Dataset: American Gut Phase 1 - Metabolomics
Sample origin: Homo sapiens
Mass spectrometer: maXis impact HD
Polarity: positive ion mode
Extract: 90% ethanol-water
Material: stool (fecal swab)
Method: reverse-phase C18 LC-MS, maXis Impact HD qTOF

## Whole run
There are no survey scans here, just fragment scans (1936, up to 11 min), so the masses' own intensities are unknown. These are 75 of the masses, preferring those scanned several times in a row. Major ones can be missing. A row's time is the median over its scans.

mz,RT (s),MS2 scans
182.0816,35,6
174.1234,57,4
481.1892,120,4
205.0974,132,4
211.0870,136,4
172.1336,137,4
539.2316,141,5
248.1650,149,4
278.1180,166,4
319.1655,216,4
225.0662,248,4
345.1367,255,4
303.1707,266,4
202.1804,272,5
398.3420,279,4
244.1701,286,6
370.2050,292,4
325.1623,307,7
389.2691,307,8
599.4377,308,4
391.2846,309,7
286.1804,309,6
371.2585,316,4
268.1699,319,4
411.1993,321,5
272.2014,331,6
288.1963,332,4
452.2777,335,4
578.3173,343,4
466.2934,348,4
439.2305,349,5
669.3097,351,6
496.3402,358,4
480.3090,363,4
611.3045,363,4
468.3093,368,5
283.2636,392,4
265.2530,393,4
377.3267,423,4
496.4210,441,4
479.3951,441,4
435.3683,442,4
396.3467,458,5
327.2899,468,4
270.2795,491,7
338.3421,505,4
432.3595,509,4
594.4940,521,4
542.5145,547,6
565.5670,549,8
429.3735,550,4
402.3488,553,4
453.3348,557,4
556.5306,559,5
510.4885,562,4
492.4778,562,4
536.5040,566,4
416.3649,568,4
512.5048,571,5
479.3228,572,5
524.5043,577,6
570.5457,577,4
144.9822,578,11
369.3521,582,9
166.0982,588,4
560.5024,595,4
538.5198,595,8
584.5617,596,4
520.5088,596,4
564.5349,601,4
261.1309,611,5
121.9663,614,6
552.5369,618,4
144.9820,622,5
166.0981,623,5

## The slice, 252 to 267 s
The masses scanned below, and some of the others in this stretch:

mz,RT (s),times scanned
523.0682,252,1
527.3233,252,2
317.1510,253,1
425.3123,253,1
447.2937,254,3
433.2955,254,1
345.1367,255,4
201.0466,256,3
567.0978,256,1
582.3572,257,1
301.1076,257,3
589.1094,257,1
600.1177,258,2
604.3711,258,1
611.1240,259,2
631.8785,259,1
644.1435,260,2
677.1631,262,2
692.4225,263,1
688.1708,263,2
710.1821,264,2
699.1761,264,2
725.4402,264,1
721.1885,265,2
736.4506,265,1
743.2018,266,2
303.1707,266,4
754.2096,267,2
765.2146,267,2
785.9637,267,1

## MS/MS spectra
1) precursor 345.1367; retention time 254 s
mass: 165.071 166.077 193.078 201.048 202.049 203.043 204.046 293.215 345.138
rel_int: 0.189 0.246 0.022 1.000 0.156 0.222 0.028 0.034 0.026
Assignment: Likely De(carboxymethoxy) cetirizine acetic acid, O=C(O)CN1CCN(C(c2ccccc2)c2ccc(Cl)cc2)CC1 (C19H21ClN2O2, [M+H]+). Confidence 0.78. Class: Benzene and substituted derivatives.
Possible structures for C19H21ClN2O2 [M+H]+ (probability):
  0.78 De(carboxymethoxy) cetirizine acetic acid, O=C(O)CN1CCN(C(c2ccccc2)c2ccc(Cl)cc2)CC1
  0.22 none of these
Fragment ions:
  165.071 C13H9+
  166.077 C13H10+•
  201.048 C13H10Cl+
  345.138 C19H22ClN2O2+ precursor

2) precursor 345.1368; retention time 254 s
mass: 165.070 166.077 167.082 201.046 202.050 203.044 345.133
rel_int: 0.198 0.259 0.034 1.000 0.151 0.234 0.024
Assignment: Likely De(carboxymethoxy) cetirizine acetic acid, O=C(O)CN1CCN(C(c2ccccc2)c2ccc(Cl)cc2)CC1 (C19H21ClN2O2, [M+H]+). Confidence 0.78. Class: Benzene and substituted derivatives.
Possible structures for C19H21ClN2O2 [M+H]+ (probability):
  0.78 De(carboxymethoxy) cetirizine acetic acid, O=C(O)CN1CCN(C(c2ccccc2)c2ccc(Cl)cc2)CC1
  0.22 none of these
Fragment ions:
  165.070 C13H9+
  166.077 C13H10+•
  201.046 C13H10Cl+
  345.133 C19H22ClN2O2+ precursor

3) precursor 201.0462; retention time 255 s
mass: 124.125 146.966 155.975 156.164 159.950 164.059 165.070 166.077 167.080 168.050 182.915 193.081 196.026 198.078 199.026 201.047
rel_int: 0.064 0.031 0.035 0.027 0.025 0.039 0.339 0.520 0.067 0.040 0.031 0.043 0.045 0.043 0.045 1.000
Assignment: Tentative composition C13H10Cl+. This scan alone may not settle the call. Confidence 0.79.
Possible structures for C13H11ClO [M+H-H2O]+ (probability):
  0.39 4-Chlorobenzhydrol, OC(c1ccccc1)c1ccc(Cl)cc1
  0.61 none of these
Fragment ions:
  165.070 C13H9+ (HCl lost)
  166.077 C13H10+•
  201.047 C13H10Cl+ precursor

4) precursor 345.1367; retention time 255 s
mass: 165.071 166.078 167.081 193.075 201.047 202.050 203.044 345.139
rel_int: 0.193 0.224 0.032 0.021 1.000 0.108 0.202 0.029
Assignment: Likely De(carboxymethoxy) cetirizine acetic acid, O=C(O)CN1CCN(C(c2ccccc2)c2ccc(Cl)cc2)CC1 (C19H21ClN2O2, [M+H]+). Confidence 0.78.
Possible structures for C19H21ClN2O2 [M+H]+ (probability):
  0.78 De(carboxymethoxy) cetirizine acetic acid, O=C(O)CN1CCN(C(c2ccccc2)c2ccc(Cl)cc2)CC1
  0.22 none of these
Fragment ions:
  165.071 C13H9+
  166.078 C13H10+•
  201.047 C13H10Cl+
  345.139 C19H22ClN2O2+ precursor

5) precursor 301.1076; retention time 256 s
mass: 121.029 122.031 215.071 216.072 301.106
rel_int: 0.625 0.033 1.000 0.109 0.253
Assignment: Likely 2-[4-(4-hydroxybenzoyl)phenoxy]-2-methylpropanoic acid, CC(C)(Oc1ccc(C(=O)c2ccc(O)cc2)cc1)C(=O)O (C17H16O5, [M+H]+). Confidence 0.74.
Possible structures for C17H16O5 [M+H]+ (probability):
  0.74 2-[4-(4-hydroxybenzoyl)phenoxy]-2-methylpropanoic acid, CC(C)(Oc1ccc(C(=O)c2ccc(O)cc2)cc1)C(=O)O
  0.26 none of these
Fragment ions:
  121.029 C7H5O2+
  215.071 C13H11O3+ (C4H6O2 lost)
  301.106 C17H17O5+ precursor

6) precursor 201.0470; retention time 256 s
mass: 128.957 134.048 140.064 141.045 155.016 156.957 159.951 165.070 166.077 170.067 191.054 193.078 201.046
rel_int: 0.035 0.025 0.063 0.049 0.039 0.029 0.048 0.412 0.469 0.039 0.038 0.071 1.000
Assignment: Ion formula C13H10Cl+; adduct and structure open. This scan alone may not settle the call. Confidence 0.97.
Possible structures for C13H11ClO [M+H-H2O]+ (probability):
  0.37 4-Chlorobenzhydrol, OC(c1ccccc1)c1ccc(Cl)cc1
  0.20 (2-chlorophenyl)(phenyl)methanol, OC(c1ccccc1)c1ccccc1Cl
  0.43 none of these
Fragment ions:
  165.070 C13H9+ (HCl lost)
  166.077 C13H10+•
  201.046 C13H10Cl+ precursor

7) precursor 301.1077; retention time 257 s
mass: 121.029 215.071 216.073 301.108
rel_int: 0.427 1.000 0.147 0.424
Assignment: Likely 2-[4-(4-hydroxybenzoyl)phenoxy]-2-methylpropanoic acid, CC(C)(Oc1ccc(C(=O)c2ccc(O)cc2)cc1)C(=O)O (C17H16O5, [M+H]+). Confidence 0.74. Class: Benzene and substituted derivatives.
Possible structures for C17H16O5 [M+H]+ (probability):
  0.74 2-[4-(4-hydroxybenzoyl)phenoxy]-2-methylpropanoic acid, CC(C)(Oc1ccc(C(=O)c2ccc(O)cc2)cc1)C(=O)O
  0.26 none of these
Fragment ions:
  121.029 C7H5O2+
  215.071 C13H11O3+ (C4H6O2 lost)
  301.108 C17H17O5+ precursor

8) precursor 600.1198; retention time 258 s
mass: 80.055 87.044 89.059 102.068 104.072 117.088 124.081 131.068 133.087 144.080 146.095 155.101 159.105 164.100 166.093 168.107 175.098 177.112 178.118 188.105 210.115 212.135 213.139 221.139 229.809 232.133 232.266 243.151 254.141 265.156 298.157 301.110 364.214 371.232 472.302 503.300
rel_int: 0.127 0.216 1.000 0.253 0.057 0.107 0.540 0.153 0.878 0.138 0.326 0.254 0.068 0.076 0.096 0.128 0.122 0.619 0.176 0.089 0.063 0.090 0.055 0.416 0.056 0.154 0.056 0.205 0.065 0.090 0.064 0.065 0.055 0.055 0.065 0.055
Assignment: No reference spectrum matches. No confident formula. By mass alone: 89.059 C4H9O2+, 87.044 C4H7O2+.

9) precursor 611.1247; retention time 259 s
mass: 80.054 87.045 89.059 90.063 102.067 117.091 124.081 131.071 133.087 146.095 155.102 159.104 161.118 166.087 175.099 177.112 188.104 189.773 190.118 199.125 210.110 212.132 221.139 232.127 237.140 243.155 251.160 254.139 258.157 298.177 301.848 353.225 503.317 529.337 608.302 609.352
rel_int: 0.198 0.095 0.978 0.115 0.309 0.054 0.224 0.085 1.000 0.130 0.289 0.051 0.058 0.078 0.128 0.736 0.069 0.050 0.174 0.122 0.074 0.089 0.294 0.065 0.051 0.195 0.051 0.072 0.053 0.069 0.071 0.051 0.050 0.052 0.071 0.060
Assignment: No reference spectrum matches. No confident formula. By mass alone: 161.118 C8H17O3+, 131.071 C6H11O3+, 117.091 C6H13O2+, 89.059 C4H9O2+.

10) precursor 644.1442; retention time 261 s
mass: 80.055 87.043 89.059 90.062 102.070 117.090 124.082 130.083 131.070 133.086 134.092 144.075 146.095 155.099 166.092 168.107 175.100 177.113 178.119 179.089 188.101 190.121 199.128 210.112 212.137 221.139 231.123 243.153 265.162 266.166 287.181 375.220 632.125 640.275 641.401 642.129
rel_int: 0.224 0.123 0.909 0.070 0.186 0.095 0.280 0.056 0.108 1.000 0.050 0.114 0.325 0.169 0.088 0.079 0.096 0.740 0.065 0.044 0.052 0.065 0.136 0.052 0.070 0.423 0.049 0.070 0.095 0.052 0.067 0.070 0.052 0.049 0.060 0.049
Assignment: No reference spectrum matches. No confident formula. By mass alone: 131.070 C6H11O3+.

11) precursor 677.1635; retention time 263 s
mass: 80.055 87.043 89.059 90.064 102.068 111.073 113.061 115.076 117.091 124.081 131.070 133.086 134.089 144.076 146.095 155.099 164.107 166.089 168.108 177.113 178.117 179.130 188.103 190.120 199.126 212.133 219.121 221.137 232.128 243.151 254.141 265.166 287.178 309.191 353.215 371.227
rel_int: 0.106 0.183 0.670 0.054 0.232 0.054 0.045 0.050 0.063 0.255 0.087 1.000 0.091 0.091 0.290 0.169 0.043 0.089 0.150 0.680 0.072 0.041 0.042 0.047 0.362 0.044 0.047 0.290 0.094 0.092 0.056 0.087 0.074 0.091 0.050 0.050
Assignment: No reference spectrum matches. No confident formula. By mass alone: 89.059 C4H9O2+.

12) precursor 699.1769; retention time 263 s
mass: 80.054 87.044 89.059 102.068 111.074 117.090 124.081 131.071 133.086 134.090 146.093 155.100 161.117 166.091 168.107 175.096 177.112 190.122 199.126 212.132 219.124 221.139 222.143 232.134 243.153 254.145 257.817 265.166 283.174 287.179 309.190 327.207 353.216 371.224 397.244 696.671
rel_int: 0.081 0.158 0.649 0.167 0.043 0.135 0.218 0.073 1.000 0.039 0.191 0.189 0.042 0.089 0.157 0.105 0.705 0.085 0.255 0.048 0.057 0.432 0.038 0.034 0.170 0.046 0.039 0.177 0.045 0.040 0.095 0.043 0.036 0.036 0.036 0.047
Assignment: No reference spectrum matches. No confident formula. By mass alone: 131.071 C6H11O3+, 89.059 C4H9O2+, 87.044 C4H7O2+.

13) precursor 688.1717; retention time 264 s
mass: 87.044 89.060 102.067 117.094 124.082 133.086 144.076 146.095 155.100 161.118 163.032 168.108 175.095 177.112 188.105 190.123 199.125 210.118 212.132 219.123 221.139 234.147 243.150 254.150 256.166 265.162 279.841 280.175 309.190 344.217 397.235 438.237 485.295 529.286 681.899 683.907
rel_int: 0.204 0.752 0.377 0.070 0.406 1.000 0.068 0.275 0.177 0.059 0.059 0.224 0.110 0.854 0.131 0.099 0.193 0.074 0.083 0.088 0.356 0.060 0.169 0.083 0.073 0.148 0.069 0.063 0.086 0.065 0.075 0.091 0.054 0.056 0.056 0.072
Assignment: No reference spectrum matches. No confident formula. By mass alone: 161.118 C8H17O3+, 89.060 C4H9O2+, 87.044 C4H7O2+.

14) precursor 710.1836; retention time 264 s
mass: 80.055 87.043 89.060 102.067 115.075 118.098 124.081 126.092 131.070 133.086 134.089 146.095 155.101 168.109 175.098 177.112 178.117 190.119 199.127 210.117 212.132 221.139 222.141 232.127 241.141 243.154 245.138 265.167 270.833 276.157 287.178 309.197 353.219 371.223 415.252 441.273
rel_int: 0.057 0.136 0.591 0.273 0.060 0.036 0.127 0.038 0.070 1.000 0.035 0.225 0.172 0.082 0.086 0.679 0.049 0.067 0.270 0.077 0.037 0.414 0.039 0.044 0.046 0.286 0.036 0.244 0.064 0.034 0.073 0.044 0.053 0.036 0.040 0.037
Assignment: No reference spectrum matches. No confident formula. By mass alone: 115.075 C6H11O2+, 89.060 C4H9O2+, 87.043 C4H7O2+.

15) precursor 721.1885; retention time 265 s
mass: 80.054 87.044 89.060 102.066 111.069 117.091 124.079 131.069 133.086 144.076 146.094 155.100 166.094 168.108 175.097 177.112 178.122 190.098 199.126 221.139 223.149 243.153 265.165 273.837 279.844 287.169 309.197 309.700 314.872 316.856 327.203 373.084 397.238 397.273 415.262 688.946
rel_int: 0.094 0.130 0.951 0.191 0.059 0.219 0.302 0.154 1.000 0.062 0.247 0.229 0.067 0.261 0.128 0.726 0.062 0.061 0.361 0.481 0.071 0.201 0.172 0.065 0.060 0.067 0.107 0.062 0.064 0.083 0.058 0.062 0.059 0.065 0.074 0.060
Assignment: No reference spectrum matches. No confident formula. By mass alone: 144.076 C5H10N3O2+, 117.091 C6H13O2+, 102.066 C3H8N3O+, 89.060 C4H9O2+, 87.044 C4H7O2+.

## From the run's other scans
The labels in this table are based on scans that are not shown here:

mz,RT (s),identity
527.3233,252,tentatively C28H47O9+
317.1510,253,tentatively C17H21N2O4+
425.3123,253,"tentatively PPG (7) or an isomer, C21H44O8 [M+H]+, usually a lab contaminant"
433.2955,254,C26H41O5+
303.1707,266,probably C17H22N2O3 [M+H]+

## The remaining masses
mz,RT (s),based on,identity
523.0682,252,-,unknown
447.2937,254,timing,"probably [M+Na]+ of the molecule that gives 425.3123 (tentatively PPG (7) or an isomer), usually a lab contaminant"
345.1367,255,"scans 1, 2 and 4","likely De(carboxymethoxy) cetirizine acetic acid, C19H21ClN2O2 [M+H]+"
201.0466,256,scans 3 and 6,tentatively C13H10Cl+
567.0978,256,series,"likely an ethoxylated polymer, one of a series 44.026 Da apart in neutral mass"
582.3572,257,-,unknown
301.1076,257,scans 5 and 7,"likely 2-[4-(4-hydroxybenzoyl)phenoxy]-2-methylpropanoic acid, C17H16O5 [M+H]+"
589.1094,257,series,"likely an ethoxylated polymer, one of a series 44.026 Da apart in neutral mass"
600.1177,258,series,"likely an ethoxylated polymer, one of a series 44.026 Da apart in neutral mass"
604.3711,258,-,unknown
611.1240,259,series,"likely an ethoxylated polymer, one of a series 44.026 Da apart in neutral mass"
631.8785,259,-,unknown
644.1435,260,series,"likely an ethoxylated polymer, one of a series 44.026 Da apart in neutral mass"
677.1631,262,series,"likely an ethoxylated polymer, one of a series 44.026 Da apart in neutral mass"
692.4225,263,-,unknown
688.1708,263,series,"likely an ethoxylated polymer, one of a series 44.026 Da apart in neutral mass"
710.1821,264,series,"likely an ethoxylated polymer, one of a series 44.026 Da apart in neutral mass"
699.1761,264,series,"likely an ethoxylated polymer, one of a series 44.026 Da apart in neutral mass"
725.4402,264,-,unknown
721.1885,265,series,"likely an ethoxylated polymer, one of a series 44.026 Da apart in neutral mass"
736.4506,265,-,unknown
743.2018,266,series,"likely an ethoxylated polymer, one of a series 44.026 Da apart in neutral mass"
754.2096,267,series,"likely an ethoxylated polymer, one of a series 44.026 Da apart in neutral mass"
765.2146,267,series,"likely an ethoxylated polymer, one of a series 44.026 Da apart in neutral mass"
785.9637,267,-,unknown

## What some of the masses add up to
- At 253 s, 2 masses probably come from one molecule, tentatively PPG (7) or an isomer (C21H44O8), usually a lab contaminant: 425.3123 [M+H]+ and 447.2937 [M+Na]+.